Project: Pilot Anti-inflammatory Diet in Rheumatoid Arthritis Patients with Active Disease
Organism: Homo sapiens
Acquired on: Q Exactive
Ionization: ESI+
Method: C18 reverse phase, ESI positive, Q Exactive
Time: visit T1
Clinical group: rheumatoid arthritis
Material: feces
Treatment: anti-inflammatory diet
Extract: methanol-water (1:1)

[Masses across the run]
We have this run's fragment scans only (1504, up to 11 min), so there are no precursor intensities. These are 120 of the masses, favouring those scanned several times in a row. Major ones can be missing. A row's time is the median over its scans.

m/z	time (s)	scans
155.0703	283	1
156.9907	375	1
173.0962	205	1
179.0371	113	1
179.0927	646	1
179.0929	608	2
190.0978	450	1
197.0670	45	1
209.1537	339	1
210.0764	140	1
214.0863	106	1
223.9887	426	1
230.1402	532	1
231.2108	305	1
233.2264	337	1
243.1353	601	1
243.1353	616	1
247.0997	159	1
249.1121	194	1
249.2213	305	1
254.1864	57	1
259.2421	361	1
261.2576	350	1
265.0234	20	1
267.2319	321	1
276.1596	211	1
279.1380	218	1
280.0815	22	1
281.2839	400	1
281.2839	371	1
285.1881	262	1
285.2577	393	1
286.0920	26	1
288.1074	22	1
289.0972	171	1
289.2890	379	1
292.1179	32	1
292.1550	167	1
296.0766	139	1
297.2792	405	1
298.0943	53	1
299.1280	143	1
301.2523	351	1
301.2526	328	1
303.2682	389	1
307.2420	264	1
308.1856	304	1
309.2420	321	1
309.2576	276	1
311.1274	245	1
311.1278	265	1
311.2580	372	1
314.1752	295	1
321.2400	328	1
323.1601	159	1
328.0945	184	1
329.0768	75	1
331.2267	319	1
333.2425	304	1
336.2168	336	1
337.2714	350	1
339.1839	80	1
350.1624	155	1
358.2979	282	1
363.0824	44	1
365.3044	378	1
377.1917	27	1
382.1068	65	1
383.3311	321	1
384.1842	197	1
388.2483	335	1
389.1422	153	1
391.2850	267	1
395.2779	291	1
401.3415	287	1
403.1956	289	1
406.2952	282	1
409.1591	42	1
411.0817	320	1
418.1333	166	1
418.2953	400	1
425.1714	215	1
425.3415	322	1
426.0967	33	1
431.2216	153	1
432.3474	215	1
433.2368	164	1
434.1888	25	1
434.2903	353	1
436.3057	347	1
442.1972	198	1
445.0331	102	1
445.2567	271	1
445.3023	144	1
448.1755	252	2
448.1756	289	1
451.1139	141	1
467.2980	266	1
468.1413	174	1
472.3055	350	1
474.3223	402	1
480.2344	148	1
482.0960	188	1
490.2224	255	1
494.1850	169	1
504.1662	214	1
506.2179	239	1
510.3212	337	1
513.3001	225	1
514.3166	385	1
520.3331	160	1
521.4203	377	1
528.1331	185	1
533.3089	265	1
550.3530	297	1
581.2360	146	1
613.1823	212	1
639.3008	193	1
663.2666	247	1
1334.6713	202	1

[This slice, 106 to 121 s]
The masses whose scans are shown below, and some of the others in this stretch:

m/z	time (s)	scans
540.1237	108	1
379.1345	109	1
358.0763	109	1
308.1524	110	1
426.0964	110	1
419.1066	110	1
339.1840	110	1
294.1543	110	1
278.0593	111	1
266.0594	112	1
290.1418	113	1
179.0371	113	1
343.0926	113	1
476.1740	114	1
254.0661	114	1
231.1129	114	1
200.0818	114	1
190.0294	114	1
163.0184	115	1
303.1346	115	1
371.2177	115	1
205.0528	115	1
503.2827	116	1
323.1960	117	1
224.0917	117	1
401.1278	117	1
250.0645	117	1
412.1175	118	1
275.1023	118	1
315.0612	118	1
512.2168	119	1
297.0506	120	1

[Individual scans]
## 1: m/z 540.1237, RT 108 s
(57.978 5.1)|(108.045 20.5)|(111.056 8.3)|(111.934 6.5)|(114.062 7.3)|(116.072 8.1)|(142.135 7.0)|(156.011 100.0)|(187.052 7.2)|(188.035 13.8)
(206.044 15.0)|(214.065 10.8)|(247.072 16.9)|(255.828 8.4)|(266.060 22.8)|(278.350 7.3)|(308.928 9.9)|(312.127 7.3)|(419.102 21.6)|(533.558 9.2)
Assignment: Ion C21H26N5O8S2+, likely [M+H]+ of C21H25N5O8S2; structure open.
Assigned peaks:
- 312.127 = C15H22NO4S+
- 247.072 = C12H11N2O4+
- 206.044 = C10H8NO4+
- 156.011 = C6H6NO2S+
- 142.135 = C7H16N3+
- 116.072 = C5H10NO2+
- 111.056 = C5H7N2O+
- 108.045 = C6H6NO+

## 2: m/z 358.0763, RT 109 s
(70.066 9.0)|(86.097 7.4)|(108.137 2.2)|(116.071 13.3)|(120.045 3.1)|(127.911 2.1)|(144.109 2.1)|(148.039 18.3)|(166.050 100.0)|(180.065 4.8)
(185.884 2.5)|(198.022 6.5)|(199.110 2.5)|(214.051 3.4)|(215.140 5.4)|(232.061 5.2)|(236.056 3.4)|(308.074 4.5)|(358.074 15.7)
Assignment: Formula candidates: C14H16NO10+ 0.57. Assuming C14H16NO10+: fragment formulas: 232.061 C12H10NO4+, 180.065 C9H10NO3+, 166.050 C8H8NO3+, 148.039 C8H6NO2+, 116.071 C5H10NO2+, 70.066 C4H8N+.

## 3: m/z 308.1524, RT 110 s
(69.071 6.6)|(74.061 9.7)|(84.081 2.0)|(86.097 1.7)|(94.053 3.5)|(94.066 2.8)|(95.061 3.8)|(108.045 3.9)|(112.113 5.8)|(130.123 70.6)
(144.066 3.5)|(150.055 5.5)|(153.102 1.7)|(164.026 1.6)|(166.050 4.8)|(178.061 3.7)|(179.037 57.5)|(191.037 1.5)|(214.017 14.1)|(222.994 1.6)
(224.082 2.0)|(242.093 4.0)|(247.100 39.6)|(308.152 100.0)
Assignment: [M+H]+ of Cletoquine (C16H22ClN3O); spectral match. CC(CCCNCCO)Nc1ccnc2cc(Cl)ccc12.
Assigned peaks:
- 308.152 = precursor
- 247.100 = C14H16ClN2+ loss of C2H7NO
- 191.037 = C10H8ClN2+
- 179.037 = C9H8ClN2+
- 164.026 = C9H7ClN+
- 130.123 = C7H16NO+
- 112.113 = C7H14N+
- 84.081 = C5H10N+
- 74.061 = C3H8NO+
- 69.071 = C5H9+

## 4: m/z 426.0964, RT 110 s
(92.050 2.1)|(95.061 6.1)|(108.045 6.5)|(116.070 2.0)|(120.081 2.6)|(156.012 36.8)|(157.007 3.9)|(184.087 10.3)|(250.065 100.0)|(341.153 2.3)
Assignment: Ion C17H20N3O8S+, likely [M+H]+ of C17H19N3O8S; structure open.
Assigned peaks:
- 250.065 = C11H12N3O2S+
- 184.087 = C11H10N3+
- 156.012 = C6H6NO2S+
- 108.045 = C6H6NO+
- 95.061 = C5H7N2+
Candidates for C17H19N3O8S [M+H]+, with the chance of each:
- Nc1ccc(S(=O)(=O)N(c2ccccn2)C2OC(C(=O)O)C(O)C(O)C2O)cc1, p=47%
- O=C(O)C1OC(Nc2ccc(S(=O)(=O)Nc3ccccn3)cc2)C(O)C(O)C1O, p=6%
- other, p=47%

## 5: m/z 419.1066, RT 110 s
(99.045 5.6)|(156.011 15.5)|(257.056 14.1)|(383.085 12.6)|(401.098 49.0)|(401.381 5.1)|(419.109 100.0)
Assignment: Level 4: C20H20FN2O5S+.
Assigned peaks:
- 419.109 = precursor
- 401.098 = C20H18FN2O4S+ loss of H2O
- 156.011 = C6H6NO2S+
- 99.045 = C5H7O2+

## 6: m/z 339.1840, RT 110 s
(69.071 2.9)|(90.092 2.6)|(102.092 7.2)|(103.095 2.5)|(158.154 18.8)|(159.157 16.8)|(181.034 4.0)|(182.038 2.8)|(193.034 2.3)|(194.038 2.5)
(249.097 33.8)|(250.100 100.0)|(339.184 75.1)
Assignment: Fragments with one fitting formula: 158.154 C9H20NO+, 102.092 C5H12NO+.

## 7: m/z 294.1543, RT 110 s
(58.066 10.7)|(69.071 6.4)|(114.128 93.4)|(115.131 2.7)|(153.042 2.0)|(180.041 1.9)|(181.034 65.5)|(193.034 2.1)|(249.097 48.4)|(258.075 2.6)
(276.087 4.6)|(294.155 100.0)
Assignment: Losses from the precursor: C2H7N to 249.097. Fragments with one fitting formula: 114.128 C7H16N+.

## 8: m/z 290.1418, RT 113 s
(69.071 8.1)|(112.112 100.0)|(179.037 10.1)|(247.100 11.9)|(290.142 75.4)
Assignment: The ion is C16H21ClN3+. Likely class: Quinolines and derivatives.
Assigned peaks:
- 290.142 = precursor
- 247.100 = C14H16ClN2+ loss of C2H5N
- 179.037 = C9H8ClN2+
- 112.112 = C7H14N+
- 69.071 = C5H9+

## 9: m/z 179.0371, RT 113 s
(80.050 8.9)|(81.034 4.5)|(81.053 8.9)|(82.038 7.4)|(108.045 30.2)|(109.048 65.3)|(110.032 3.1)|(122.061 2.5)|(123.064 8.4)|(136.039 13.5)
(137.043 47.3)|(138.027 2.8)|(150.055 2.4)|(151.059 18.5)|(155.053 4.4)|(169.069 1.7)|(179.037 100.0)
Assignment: Not annotated.

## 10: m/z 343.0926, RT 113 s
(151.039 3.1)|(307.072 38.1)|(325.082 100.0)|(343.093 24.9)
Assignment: Ion C17H15N2O6+, likely [M+H]+ of C17H14N2O6; structure open.
Assigned peaks:
- 343.093 = precursor
- 325.082 = C17H13N2O5+ loss of H2O
- 307.072 = C17H11N2O4+ loss of 2 H2O

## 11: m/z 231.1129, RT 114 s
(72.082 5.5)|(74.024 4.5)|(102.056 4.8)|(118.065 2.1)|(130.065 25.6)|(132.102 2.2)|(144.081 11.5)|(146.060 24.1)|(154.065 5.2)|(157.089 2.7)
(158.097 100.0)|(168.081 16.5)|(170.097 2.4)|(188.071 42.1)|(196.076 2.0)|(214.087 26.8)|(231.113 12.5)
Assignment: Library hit: Tetrahydroharman-3-carboxylic acid; C13H14N2O2; [M+H]+; CC1NC(C(=O)O)Cc2c1[nH]c1ccccc21. Belongs to Alkaloids and derivatives / Harmala alkaloids.
Assigned peaks:
- 231.113 = precursor
- 214.087 = C13H12NO2+ loss of NH3
- 196.076 = C13H10NO+ loss of H2O + NH3
- 188.071 = C11H10NO2+ loss of C2H5N
- 170.097 = C12H12N+ loss of CH3NO2
- 168.081 = C12H10N+ loss of CH5NO2
- 158.097 = C11H12N+ loss of C2H3NO2
- 154.065 = C11H8N+ loss of C2H7NO2
- 146.060 = C9H8NO+ loss of C4H7NO
- 144.081 = C10H10N+ loss of C3H5NO2
- 130.065 = C9H8N+ indolylmethyl (quinolinium)
- 118.065 = C8H8N+
- 102.056 = C4H8NO2+
- 74.024 = C2H4NO2+

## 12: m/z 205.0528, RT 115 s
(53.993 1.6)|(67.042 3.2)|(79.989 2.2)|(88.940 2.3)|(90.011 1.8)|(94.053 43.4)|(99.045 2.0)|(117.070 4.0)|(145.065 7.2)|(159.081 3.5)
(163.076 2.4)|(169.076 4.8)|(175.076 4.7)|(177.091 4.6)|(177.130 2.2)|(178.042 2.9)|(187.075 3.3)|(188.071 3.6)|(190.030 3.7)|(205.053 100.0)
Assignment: Losses from the precursor: HCl to 169.076. Formula candidates: C11H10ClN2+ 0.88. Top candidate: [M+H]+ of C11H9ClN2. Assuming C11H10ClN2+: peaks explained: 178.042 C10H9ClN+, 169.076 C11H9N2+, 117.070 C9H9+, 90.011 C3H5ClN+.

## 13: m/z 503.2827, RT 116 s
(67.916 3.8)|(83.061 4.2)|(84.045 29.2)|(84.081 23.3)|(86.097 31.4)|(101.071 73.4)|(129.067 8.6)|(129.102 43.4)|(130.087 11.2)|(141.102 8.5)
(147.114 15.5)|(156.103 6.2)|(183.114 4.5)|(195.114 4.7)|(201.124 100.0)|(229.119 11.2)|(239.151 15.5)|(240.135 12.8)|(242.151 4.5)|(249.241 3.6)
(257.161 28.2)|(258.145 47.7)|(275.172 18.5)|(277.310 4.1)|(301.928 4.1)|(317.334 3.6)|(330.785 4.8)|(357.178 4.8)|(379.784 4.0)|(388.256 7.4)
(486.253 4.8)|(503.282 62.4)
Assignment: Ion C21H39N6O8+, likely [M+H]+ of C21H38N6O8; structure open.
Assigned peaks:
- 503.282 = precursor
- 388.256 = C17H34N5O5+
- 357.178 = C15H25N4O6+
- 275.172 = C11H23N4O4+
- 258.145 = C11H20N3O4+
- 257.161 = C11H21N4O3+
- 242.151 = C11H20N3O3+
- 240.135 = C11H18N3O3+
- 239.151 = C11H19N4O2+
- 201.124 = C9H17N2O3+
- 183.114 = C9H15N2O2+
- 156.103 = C8H14NO2+
- 147.114 = C6H15N2O2+
- 141.102 = C7H13N2O+
- 130.087 = C6H12NO2+
- 129.102 = C6H13N2O+
- 129.067 = C5H9N2O2+
- 101.071 = C4H9N2O+
- 86.097 = C5H12N+
- 84.081 = C5H10N+
- 84.045 = C4H6NO+
- 83.061 = C4H7N2+
Candidates for C21H38N6O8 [M+H]+, with the chance of each:
- CC(C)CC(NC(=O)C(N)CC(=O)O)C(=O)NC(CCC(N)=O)C(=O)NC(CCCCN)C(=O)O (in silico), p=11%
- CCC(C)C(NC(=O)C(N)CC(=O)O)C(=O)NC(CCC(N)=O)C(=O)NC(CCCCN)C(=O)O (in silico), p=7%
- other, p=82%

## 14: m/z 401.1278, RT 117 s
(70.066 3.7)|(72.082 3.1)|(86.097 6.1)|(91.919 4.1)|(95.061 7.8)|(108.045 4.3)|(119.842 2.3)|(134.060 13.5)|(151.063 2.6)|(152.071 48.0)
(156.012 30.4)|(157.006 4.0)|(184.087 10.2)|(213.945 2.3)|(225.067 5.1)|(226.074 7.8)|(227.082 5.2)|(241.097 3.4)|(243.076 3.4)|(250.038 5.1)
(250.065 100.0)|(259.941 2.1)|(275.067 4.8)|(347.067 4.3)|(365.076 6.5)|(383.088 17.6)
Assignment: Ion C19H21N4O4S+, likely [M+H]+ of C19H20N4O4S; structure open.
Assigned peaks:
- 250.065 = C11H12N3O2S+
- 225.067 = C13H9N2O2+
- 184.087 = C11H10N3+
- 156.012 = C6H6NO2S+
- 152.071 = C8H10NO2+
- 134.060 = C8H8NO+
- 108.045 = C6H6NO+
- 95.061 = C5H7N2+
- 86.097 = C5H12N+
Candidates for C19H20N4O4S [M+H]+, with the chance of each:
- Cc1ncc(CO)c(CNc2ccc(S(=O)(=O)Nc3ccccn3)cc2)c1O (in silico), p=22%
- other, p=78%

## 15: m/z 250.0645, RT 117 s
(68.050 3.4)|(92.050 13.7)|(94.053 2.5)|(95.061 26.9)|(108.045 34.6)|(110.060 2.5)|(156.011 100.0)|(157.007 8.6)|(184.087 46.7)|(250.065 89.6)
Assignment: C11H11N3O2S, seen as [M+H]+. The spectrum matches Sulfapyridine, Nc1ccc(S(=O)(=O)Nc2ccccn2)cc1 (MSI level 2). A positional isomer or stereoisomer could give the same spectrum. Compound class: Benzenoids > Benzene and substituted derivatives.
Assigned peaks:
- 250.065 = precursor
- 184.087 = C11H10N3+ loss of H2O2S
- 157.007 = C5H5N2O2S+ loss of C6H7N
- 156.011 = C6H6NO2S+ loss of C5H6N2
- 108.045 = C6H6NO+
- 95.061 = C5H7N2+
- 92.050 = C6H6N+

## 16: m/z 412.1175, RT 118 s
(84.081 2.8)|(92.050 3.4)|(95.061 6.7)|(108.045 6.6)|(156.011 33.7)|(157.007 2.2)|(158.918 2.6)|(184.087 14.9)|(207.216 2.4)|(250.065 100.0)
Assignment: Ion C17H22N3O7S+, likely [M+H]+ of C17H21N3O7S; structure open.
Assigned peaks:
- 250.065 = C11H12N3O2S+
- 184.087 = C11H10N3+
- 156.011 = C6H6NO2S+
- 108.045 = C6H6NO+
- 95.061 = C5H7N2+
Candidates for C17H21N3O7S [M+H]+, with the chance of each:
- O=S(=O)(Nc1ccccn1)c1ccc(NC2OC(CO)C(O)C(O)C2O)cc1, p=25%
- Nc1ccc(S(=O)(=O)N(c2ccccn2)C2OC(CO)C(O)C(O)C2O)cc1 (in silico), p=5%
- other, p=70%

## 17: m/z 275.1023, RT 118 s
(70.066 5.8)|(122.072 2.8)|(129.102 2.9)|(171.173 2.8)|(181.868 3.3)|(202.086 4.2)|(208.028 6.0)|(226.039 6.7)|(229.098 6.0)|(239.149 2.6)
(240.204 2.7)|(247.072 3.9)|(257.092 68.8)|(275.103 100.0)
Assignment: Losses from the precursor: H2O to 257.092. Formula candidates: C14H15N2O4+ 0.92. Top candidate: [M+H]+ of C14H14N2O4. Assuming C14H15N2O4+: peaks explained: 257.092 C14H13N2O3+, 247.072 C12H11N2O4+, 229.098 C13H13N2O2+, 70.066 C4H8N+.

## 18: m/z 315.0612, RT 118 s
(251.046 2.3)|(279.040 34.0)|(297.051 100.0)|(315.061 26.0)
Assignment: Ion C15H11N2O6+, likely [M+H]+ of C15H10N2O6; structure open.
Assigned peaks:
- 315.061 = precursor
- 297.051 = C15H9N2O5+ loss of H2O

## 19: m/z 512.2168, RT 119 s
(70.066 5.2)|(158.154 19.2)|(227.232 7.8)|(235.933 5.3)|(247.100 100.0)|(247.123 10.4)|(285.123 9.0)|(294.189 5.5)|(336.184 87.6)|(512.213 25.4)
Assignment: Ion C24H35ClN3O7+, likely [M+H]+ of C24H34ClN3O7; structure open.
Assigned peaks:
- 512.213 = precursor
- 336.184 = C18H27ClN3O+
- 285.123 = C10H22ClN2O5+
- 247.123 = C17H15N2+
- 247.100 = C14H16ClN2+
- 158.154 = C9H20NO+
- 70.066 = C4H8N+
Candidates for C24H34ClN3O7 [M+H]+, with the chance of each:
- CCN(CCCC(C)Nc1ccnc2cc(Cl)ccc12)CCOC1OC(C(=O)O)C(O)C(O)C1O (in silico), p=22%
- other, p=78%

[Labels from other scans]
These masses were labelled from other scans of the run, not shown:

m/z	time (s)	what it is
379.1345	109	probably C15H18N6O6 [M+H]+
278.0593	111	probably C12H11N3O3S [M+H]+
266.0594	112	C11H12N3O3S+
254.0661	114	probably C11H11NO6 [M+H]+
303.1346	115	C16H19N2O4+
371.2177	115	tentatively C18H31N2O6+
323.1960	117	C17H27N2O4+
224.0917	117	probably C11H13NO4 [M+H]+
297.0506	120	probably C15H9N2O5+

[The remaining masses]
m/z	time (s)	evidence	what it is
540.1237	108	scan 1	probably C21H25N5O8S2 [M+H]+
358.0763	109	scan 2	no label
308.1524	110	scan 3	putatively Cletoquine, C16H22ClN3O [M+H]+
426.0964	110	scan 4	probably C17H19N3O8S [M+H]+
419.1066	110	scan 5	C20H20FN2O5S+
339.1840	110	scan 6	no label
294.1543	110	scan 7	no label
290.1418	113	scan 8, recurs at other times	C16H21ClN3+ (perhaps background, or a peak's tail)
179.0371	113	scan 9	no label
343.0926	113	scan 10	probably C17H14N2O6 [M+H]+
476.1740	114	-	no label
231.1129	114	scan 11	putatively Tetrahydroharman-3-carboxylic acid, C13H14N2O2 [M+H]+
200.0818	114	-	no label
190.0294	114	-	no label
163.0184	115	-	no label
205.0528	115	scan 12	no label
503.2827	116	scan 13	probably C21H38N6O8 [M+H]+
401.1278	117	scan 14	probably C19H20N4O4S [M+H]+
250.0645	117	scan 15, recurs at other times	putatively Sulfapyridine, C11H11N3O2S [M+H]+, often an added standard (perhaps background, or a peak's tail)
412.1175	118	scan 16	probably C17H21N3O7S [M+H]+
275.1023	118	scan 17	no label
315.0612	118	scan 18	probably C15H10N2O6 [M+H]+
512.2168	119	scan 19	probably C24H34ClN3O7 [M+H]+